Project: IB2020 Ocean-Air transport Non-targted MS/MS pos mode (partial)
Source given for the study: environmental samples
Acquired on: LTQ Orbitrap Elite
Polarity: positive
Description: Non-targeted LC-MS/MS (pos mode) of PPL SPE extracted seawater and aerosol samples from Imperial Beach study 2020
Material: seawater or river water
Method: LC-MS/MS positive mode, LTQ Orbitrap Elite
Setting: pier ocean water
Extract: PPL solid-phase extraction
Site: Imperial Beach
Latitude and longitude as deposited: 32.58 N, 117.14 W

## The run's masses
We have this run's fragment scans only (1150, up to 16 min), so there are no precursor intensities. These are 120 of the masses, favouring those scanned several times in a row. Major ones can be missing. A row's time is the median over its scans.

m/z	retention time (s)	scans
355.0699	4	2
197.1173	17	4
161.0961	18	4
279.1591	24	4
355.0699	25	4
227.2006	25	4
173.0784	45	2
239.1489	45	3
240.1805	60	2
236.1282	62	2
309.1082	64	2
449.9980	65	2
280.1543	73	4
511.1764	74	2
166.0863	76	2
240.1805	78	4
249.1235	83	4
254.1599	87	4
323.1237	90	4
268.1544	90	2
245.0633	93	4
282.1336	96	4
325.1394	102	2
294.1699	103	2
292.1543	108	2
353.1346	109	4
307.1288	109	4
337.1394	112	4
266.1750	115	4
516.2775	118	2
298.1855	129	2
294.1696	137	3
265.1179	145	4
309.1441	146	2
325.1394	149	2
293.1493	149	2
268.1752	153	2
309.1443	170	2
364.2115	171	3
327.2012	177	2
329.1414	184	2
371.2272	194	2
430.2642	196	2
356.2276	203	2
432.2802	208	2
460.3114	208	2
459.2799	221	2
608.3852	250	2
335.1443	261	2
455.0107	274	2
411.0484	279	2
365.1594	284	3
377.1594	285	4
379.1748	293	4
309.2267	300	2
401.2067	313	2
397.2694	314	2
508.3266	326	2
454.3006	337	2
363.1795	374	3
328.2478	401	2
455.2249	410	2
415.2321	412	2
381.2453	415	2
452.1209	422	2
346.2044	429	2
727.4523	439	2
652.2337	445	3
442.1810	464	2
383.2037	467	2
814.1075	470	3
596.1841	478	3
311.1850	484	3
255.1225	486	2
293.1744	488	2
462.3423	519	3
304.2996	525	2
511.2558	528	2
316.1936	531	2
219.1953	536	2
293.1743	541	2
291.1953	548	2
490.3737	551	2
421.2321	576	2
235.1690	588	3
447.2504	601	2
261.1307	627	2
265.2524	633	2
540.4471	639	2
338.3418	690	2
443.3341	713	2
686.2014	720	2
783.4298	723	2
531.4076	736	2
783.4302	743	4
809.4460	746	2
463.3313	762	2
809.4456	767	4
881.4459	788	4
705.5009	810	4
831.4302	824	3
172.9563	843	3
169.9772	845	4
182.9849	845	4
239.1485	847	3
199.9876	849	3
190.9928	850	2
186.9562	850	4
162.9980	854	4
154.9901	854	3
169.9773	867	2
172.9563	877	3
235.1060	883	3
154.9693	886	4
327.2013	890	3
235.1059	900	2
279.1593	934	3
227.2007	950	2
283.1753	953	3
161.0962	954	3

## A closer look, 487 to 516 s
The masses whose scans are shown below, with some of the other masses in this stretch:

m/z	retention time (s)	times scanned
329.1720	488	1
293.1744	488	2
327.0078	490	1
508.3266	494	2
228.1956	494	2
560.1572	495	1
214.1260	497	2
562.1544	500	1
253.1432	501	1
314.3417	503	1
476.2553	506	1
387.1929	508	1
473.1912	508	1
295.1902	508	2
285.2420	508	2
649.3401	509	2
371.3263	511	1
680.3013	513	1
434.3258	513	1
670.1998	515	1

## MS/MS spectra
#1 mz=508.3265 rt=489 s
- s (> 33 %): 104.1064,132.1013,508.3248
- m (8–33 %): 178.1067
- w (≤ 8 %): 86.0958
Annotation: Composition C28H46NO7+; not identified further.
Peaks: 104.1064 = C5H14NO+; 132.1013 = C6H14NO2+; 178.1067 = C7H16NO4+; 508.3248 = C28H46NO7+ precursor

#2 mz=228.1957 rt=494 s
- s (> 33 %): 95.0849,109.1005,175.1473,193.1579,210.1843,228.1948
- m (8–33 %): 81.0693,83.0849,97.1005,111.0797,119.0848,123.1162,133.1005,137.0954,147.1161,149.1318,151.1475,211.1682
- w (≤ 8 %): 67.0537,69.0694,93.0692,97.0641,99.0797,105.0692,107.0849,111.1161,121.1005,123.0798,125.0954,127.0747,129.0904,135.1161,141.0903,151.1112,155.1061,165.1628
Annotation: Composition C13H26NO2+; not identified further.
Peaks: 67.0537 = C5H7+; 69.0694 = C5H9+; 81.0693 = C6H9+; 83.0849 = C6H11+; 93.0692 = C7H9+; 95.0849 = C7H11+; 97.0641 = C6H9O+; 97.1005 = C7H13+; 107.0849 = C8H11+; 109.1005 = C8H13+; 111.0797 = C7H11O+; 111.1161 = C8H15+; 119.0848 = C9H11+; 121.1005 = C9H13+; 123.0798 = C8H11O+; 123.1162 = C9H15+; 127.0747 = C7H11O2+; 129.0904 = C7H13O2+ (loss of C6H13N); 133.1005 = C10H13+; 135.1161 = C10H15+; 141.0903 = C8H13O2+ (loss of C5H13N); 147.1161 = C11H15+; 149.1318 = C11H17+; 151.1112 = C10H15O+; 151.1475 = C11H19+ (loss of C2H7NO2); 165.1628 = C12H21+ (loss of CH5NO2); 175.1473 = C13H19+ (loss of 2 H2O + NH3); 193.1579 = C13H21O+ (loss of H2O + NH3); 210.1843 = C13H24NO+ (loss of H2O); 211.1682 = C13H23O2+ (loss of NH3); 228.1948 = C13H26NO2+ precursor

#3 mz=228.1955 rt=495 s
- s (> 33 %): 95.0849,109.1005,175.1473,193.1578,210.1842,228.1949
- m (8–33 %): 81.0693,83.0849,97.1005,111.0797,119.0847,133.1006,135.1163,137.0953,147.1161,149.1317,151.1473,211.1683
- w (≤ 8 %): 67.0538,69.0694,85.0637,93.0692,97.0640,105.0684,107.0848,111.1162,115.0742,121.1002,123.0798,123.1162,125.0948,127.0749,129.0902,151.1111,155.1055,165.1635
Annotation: Composition C13H26NO2+; not identified further.
Peaks: 67.0538 = C5H7+; 69.0694 = C5H9+; 81.0693 = C6H9+; 83.0849 = C6H11+; 93.0692 = C7H9+; 95.0849 = C7H11+; 97.0640 = C6H9O+; 97.1005 = C7H13+; 107.0848 = C8H11+; 109.1005 = C8H13+; 111.0797 = C7H11O+; 111.1162 = C8H15+; 119.0847 = C9H11+; 121.1002 = C9H13+; 123.0798 = C8H11O+; 123.1162 = C9H15+; 125.0948 = C8H13O+; 127.0749 = C7H11O2+; 129.0902 = C7H13O2+ (loss of C6H13N); 133.1006 = C10H13+; 135.1163 = C10H15+; 147.1161 = C11H15+; 149.1317 = C11H17+; 151.1111 = C10H15O+; 151.1473 = C11H19+ (loss of C2H7NO2); 155.1055 = C9H15O2+ (loss of C4H11N); 165.1635 = C12H21+ (loss of CH5NO2); 175.1473 = C13H19+ (loss of 2 H2O + NH3); 193.1578 = C13H21O+ (loss of H2O + NH3); 210.1842 = C13H24NO+ (loss of H2O); 211.1683 = C13H23O2+ (loss of NH3); 228.1949 = C13H26NO2+ precursor

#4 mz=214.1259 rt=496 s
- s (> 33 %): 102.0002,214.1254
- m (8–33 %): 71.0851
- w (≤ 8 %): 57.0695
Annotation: C11H19NOS, seen as [M+H]+; assigned to Octhilinone, CCCCCCCCn1sccc1=O.
Peaks: 57.0695 = C4H9+ (*CCCC); 71.0851 = C5H11+ (*CCCCC); 102.0002 = C3H4NOS+; 214.1254 = C11H20NOS+ precursor
Candidates for C11H19NOS [M+H]+, with the chance of each: Octhilinone, CCCCCCCCn1sccc1=O, p=97%; something else, p=3%

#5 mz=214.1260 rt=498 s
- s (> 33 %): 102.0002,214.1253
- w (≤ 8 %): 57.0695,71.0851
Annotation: C11H19NOS, seen as [M+H]+; assigned to Octhilinone, CCCCCCCCn1sccc1=O.
Peaks: 71.0851 = C5H11+ (*CCCCC); 102.0002 = C3H4NOS+; 214.1253 = C11H20NOS+ precursor
Candidates for C11H19NOS [M+H]+, with the chance of each: Octhilinone, CCCCCCCCn1sccc1=O, p=97%; something else, p=3%

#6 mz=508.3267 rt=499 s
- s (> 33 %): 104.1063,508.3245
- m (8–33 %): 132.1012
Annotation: [M+H]+ of C28H45NO7; probably CCC=CCC=CCC=CCC=CCC=CCC(=O)OCC(O)COC(OCC[N+](C)(C)C)C(=O)[O-] or a near isomer.
Peaks: 104.1063 = C5H14NO+; 132.1012 = C6H14NO2+; 508.3245 = C28H46NO7+ precursor

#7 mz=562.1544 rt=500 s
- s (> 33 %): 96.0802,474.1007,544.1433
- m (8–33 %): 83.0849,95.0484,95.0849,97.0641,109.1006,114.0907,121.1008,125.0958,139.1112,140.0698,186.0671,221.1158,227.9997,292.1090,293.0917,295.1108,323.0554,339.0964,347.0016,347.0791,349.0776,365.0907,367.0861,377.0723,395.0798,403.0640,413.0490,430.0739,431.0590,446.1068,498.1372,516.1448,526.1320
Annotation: Losses from the precursor: H2O to 544.1433, 2 H2O to 526.1320, CH2O2 + H2O to 498.1372. By mass alone: 140.0698 C7H10NO2+, 139.1112 C9H15O+, 125.0958 C8H13O+, 121.1008 C9H13+, 114.0907 C6H12NO+, 109.1006 C8H13+, 97.0641 C6H9O+, 96.0802 C6H10N+, 95.0849 C7H11+, 95.0484 C6H7O+, 83.0849 C6H11+.

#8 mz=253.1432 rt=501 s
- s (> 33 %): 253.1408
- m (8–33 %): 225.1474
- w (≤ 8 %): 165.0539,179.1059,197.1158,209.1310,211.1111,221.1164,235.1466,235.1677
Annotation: Losses from the precursor: CO to 225.1474. Candidate ion formulas, none certain: C14H21O4+ 0.78. The first would be C14H20O4 as [M+H]+. Assuming C14H21O4+: assigned ions: 225.1474 C13H21O3+, 221.1164 C13H17O3+, 197.1158 C11H17O3+, 179.1059 C11H15O2+, 165.0539 C9H9O3+.

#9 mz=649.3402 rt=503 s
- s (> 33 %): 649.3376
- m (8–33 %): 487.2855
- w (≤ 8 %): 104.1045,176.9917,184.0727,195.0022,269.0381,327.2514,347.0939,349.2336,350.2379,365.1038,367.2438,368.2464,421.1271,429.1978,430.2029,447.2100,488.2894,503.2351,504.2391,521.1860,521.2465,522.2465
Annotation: Ion C29H54NaO14+, likely [M+Na]+ of C29H54O14; structure open.
Peaks: 327.2514 = C19H35O4+; 347.0939 = C12H20NaO10+; 349.2336 = C19H34NaO4+; 365.1038 = C12H22NaO11+; 367.2438 = C19H36NaO5+; 487.2855 = C23H44NaO9+; 649.3376 = C29H54NaO14+ precursor

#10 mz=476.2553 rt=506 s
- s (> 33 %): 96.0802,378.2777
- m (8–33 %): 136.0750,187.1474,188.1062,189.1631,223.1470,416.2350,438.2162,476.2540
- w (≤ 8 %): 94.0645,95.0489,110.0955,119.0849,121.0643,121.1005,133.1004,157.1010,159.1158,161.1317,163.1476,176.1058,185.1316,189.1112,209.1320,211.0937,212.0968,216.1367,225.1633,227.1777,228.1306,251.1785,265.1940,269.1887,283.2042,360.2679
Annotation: Losses from the precursor: H3PO4 to 378.2777. By mass alone: 161.1317 C12H17+, 136.0750 C8H10NO+, 121.0643 C8H9O+, 96.0802 C6H10N+.

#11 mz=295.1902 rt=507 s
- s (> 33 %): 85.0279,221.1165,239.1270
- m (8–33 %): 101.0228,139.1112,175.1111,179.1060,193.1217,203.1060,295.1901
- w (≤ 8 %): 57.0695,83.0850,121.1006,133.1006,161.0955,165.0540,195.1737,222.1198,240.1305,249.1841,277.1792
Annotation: Ion C17H27O4+, likely [M+H]+ of C17H26O4; structure open.
Peaks: 83.0850 = C6H11+; 85.0279 = C4H5O2+; 101.0228 = C4H5O3+; 121.1006 = C9H13+; 133.1006 = C10H13+; 139.1112 = C9H15O+; 161.0955 = C11H13O+; 165.0540 = C9H9O3+; 175.1111 = C12H15O+; 179.1060 = C11H15O2+; 193.1217 = C12H17O2+; 195.1737 = C13H23O+; 221.1165 = C13H17O3+ (loss of C4H10O); 239.1270 = C13H19O4+ (loss of C4H8); 249.1841 = C16H25O2+ (loss of CH2O2); 277.1792 = C17H25O3+ (loss of H2O); 295.1901 = C17H27O4+ precursor

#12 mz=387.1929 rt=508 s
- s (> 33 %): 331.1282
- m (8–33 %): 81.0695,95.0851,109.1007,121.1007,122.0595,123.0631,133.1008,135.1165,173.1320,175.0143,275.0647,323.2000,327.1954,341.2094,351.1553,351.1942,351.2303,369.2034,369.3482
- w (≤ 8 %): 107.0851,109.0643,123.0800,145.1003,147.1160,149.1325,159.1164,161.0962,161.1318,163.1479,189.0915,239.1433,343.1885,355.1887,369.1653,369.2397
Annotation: Losses from the precursor: C4H8 to 331.1282. By mass alone: 173.1320 C13H17+, 163.1479 C12H19+, 161.1318 C12H17+, 159.1164 C12H15+, 147.1160 C11H15+, 145.1003 C11H13+, 135.1165 C10H15+, 133.1008 C10H13+, 123.0800 C8H11O+, 122.0595 C7H8NO+, 121.1007 C9H13+, 109.1007 C8H13+, 109.0643 C7H9O+, 107.0851 C8H11+, 95.0851 C7H11+, 81.0695 C6H9+.

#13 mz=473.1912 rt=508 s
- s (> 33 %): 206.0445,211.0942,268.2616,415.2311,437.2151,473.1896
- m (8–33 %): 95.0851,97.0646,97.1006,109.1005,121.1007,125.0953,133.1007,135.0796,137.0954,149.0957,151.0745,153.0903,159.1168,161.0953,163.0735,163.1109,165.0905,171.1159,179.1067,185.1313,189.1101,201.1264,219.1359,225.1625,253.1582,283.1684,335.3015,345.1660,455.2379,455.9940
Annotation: By mass alone: 171.1159 C13H15+, 165.0905 C10H13O2+, 163.1109 C11H15O+, 149.0957 C10H13O+, 137.0954 C9H13O+, 135.0796 C9H11O+, 133.1007 C10H13+, 125.0953 C8H13O+, 121.1007 C9H13+, 109.1005 C8H13+, 97.1006 C7H13+, 97.0646 C6H9O+, 95.0851 C7H11+.

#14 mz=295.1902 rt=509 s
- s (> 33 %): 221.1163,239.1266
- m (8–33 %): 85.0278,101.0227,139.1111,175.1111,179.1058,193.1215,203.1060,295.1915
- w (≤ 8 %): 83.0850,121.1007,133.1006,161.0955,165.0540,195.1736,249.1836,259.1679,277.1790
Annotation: Ion C17H27O4+, likely [M+H]+ of C17H26O4; structure open.
Peaks: 83.0850 = C6H11+; 85.0278 = C4H5O2+; 101.0227 = C4H5O3+; 121.1007 = C9H13+; 133.1006 = C10H13+; 139.1111 = C9H15O+; 161.0955 = C11H13O+; 165.0540 = C9H9O3+; 175.1111 = C12H15O+; 179.1058 = C11H15O2+; 193.1215 = C12H17O2+; 195.1736 = C13H23O+; 221.1163 = C13H17O3+ (loss of C4H10O); 239.1266 = C13H19O4+ (loss of C4H8); 249.1836 = C16H25O2+ (loss of CH2O2); 277.1790 = C17H25O3+ (loss of H2O); 295.1915 = C17H27O4+ precursor

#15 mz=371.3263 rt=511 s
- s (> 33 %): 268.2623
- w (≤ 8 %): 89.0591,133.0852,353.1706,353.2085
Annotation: Composition C21H43N2O3+; not identified further.
Peaks: 268.2623 = C17H34NO+

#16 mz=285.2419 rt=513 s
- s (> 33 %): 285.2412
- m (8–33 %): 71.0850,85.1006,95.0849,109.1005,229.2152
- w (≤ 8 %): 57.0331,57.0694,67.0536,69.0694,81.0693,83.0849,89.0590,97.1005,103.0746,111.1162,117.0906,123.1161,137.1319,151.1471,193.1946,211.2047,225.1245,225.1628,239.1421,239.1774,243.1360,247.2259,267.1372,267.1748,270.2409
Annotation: Composition C17H33O3+; not identified further.
Peaks: 57.0331 = C3H5O+; 57.0694 = C4H9+; 67.0536 = C5H7+; 69.0694 = C5H9+; 71.0850 = C5H11+; 81.0693 = C6H9+; 83.0849 = C6H11+; 85.1006 = C6H13+; 95.0849 = C7H11+; 97.1005 = C7H13+; 103.0746 = C5H11O2+; 109.1005 = C8H13+; 111.1162 = C8H15+; 117.0906 = C6H13O2+; 123.1161 = C9H15+; 137.1319 = C10H17+; 151.1471 = C11H19+; 193.1946 = C14H25+ (loss of C3H8O3); 211.2047 = C14H27O+ (loss of C3H6O2); 229.2152 = C14H29O2+ (loss of C3H4O); 247.2259 = C14H31O3+ (loss of C3H2); 285.2412 = C17H33O3+ precursor

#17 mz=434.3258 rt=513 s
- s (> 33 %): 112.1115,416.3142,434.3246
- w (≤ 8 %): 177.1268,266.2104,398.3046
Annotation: Composition C26H44NO4+; not identified further. Class: Steroids and steroid derivatives.
Peaks: 112.1115 = C7H14N+; 177.1268 = C12H17O+; 416.3142 = C26H42NO3+ (loss of H2O); 434.3246 = C26H44NO4+ precursor

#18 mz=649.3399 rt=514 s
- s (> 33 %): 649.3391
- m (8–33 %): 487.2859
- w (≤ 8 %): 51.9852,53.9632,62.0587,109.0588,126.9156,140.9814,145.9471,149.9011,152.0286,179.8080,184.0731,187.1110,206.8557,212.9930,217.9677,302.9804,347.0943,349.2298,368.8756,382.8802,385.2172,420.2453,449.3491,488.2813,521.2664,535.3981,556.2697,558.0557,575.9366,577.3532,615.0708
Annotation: Tentative composition C29H54NaO14+.
Peaks: 187.1110 = C13H15O+; 347.0943 = C12H20NaO10+; 385.2172 = C18H34NaO7+; 487.2859 = C23H44NaO9+; 577.3532 = C27H54NaO11+ (loss of C2O3); 649.3391 = C29H54NaO14+ precursor

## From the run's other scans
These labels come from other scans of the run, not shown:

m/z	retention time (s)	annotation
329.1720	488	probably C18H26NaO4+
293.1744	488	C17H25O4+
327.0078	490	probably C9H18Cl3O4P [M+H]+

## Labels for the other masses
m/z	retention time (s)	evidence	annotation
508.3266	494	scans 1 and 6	likely CCC=CCC=CCC=CCC=CCC=CCC(=O)OCC(O)COC(OCC[N+](C)(C)C)C(=O)[O-] or an isomer, C28H45NO7 [M+H]+
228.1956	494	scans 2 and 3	C13H26NO2+
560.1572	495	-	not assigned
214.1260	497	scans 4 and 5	Octhilinone, C11H19NOS [M+H]+, usually a lab contaminant
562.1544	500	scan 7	not assigned
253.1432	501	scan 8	not assigned
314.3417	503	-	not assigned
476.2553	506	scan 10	not assigned
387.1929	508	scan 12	not assigned
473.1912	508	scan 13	not assigned
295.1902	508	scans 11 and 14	probably C17H26O4 [M+H]+
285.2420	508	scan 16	C17H33O3+
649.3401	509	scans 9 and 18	probably C29H54O14 [M+Na]+
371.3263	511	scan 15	C21H43N2O3+
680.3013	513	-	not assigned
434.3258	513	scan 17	C26H44NO4+
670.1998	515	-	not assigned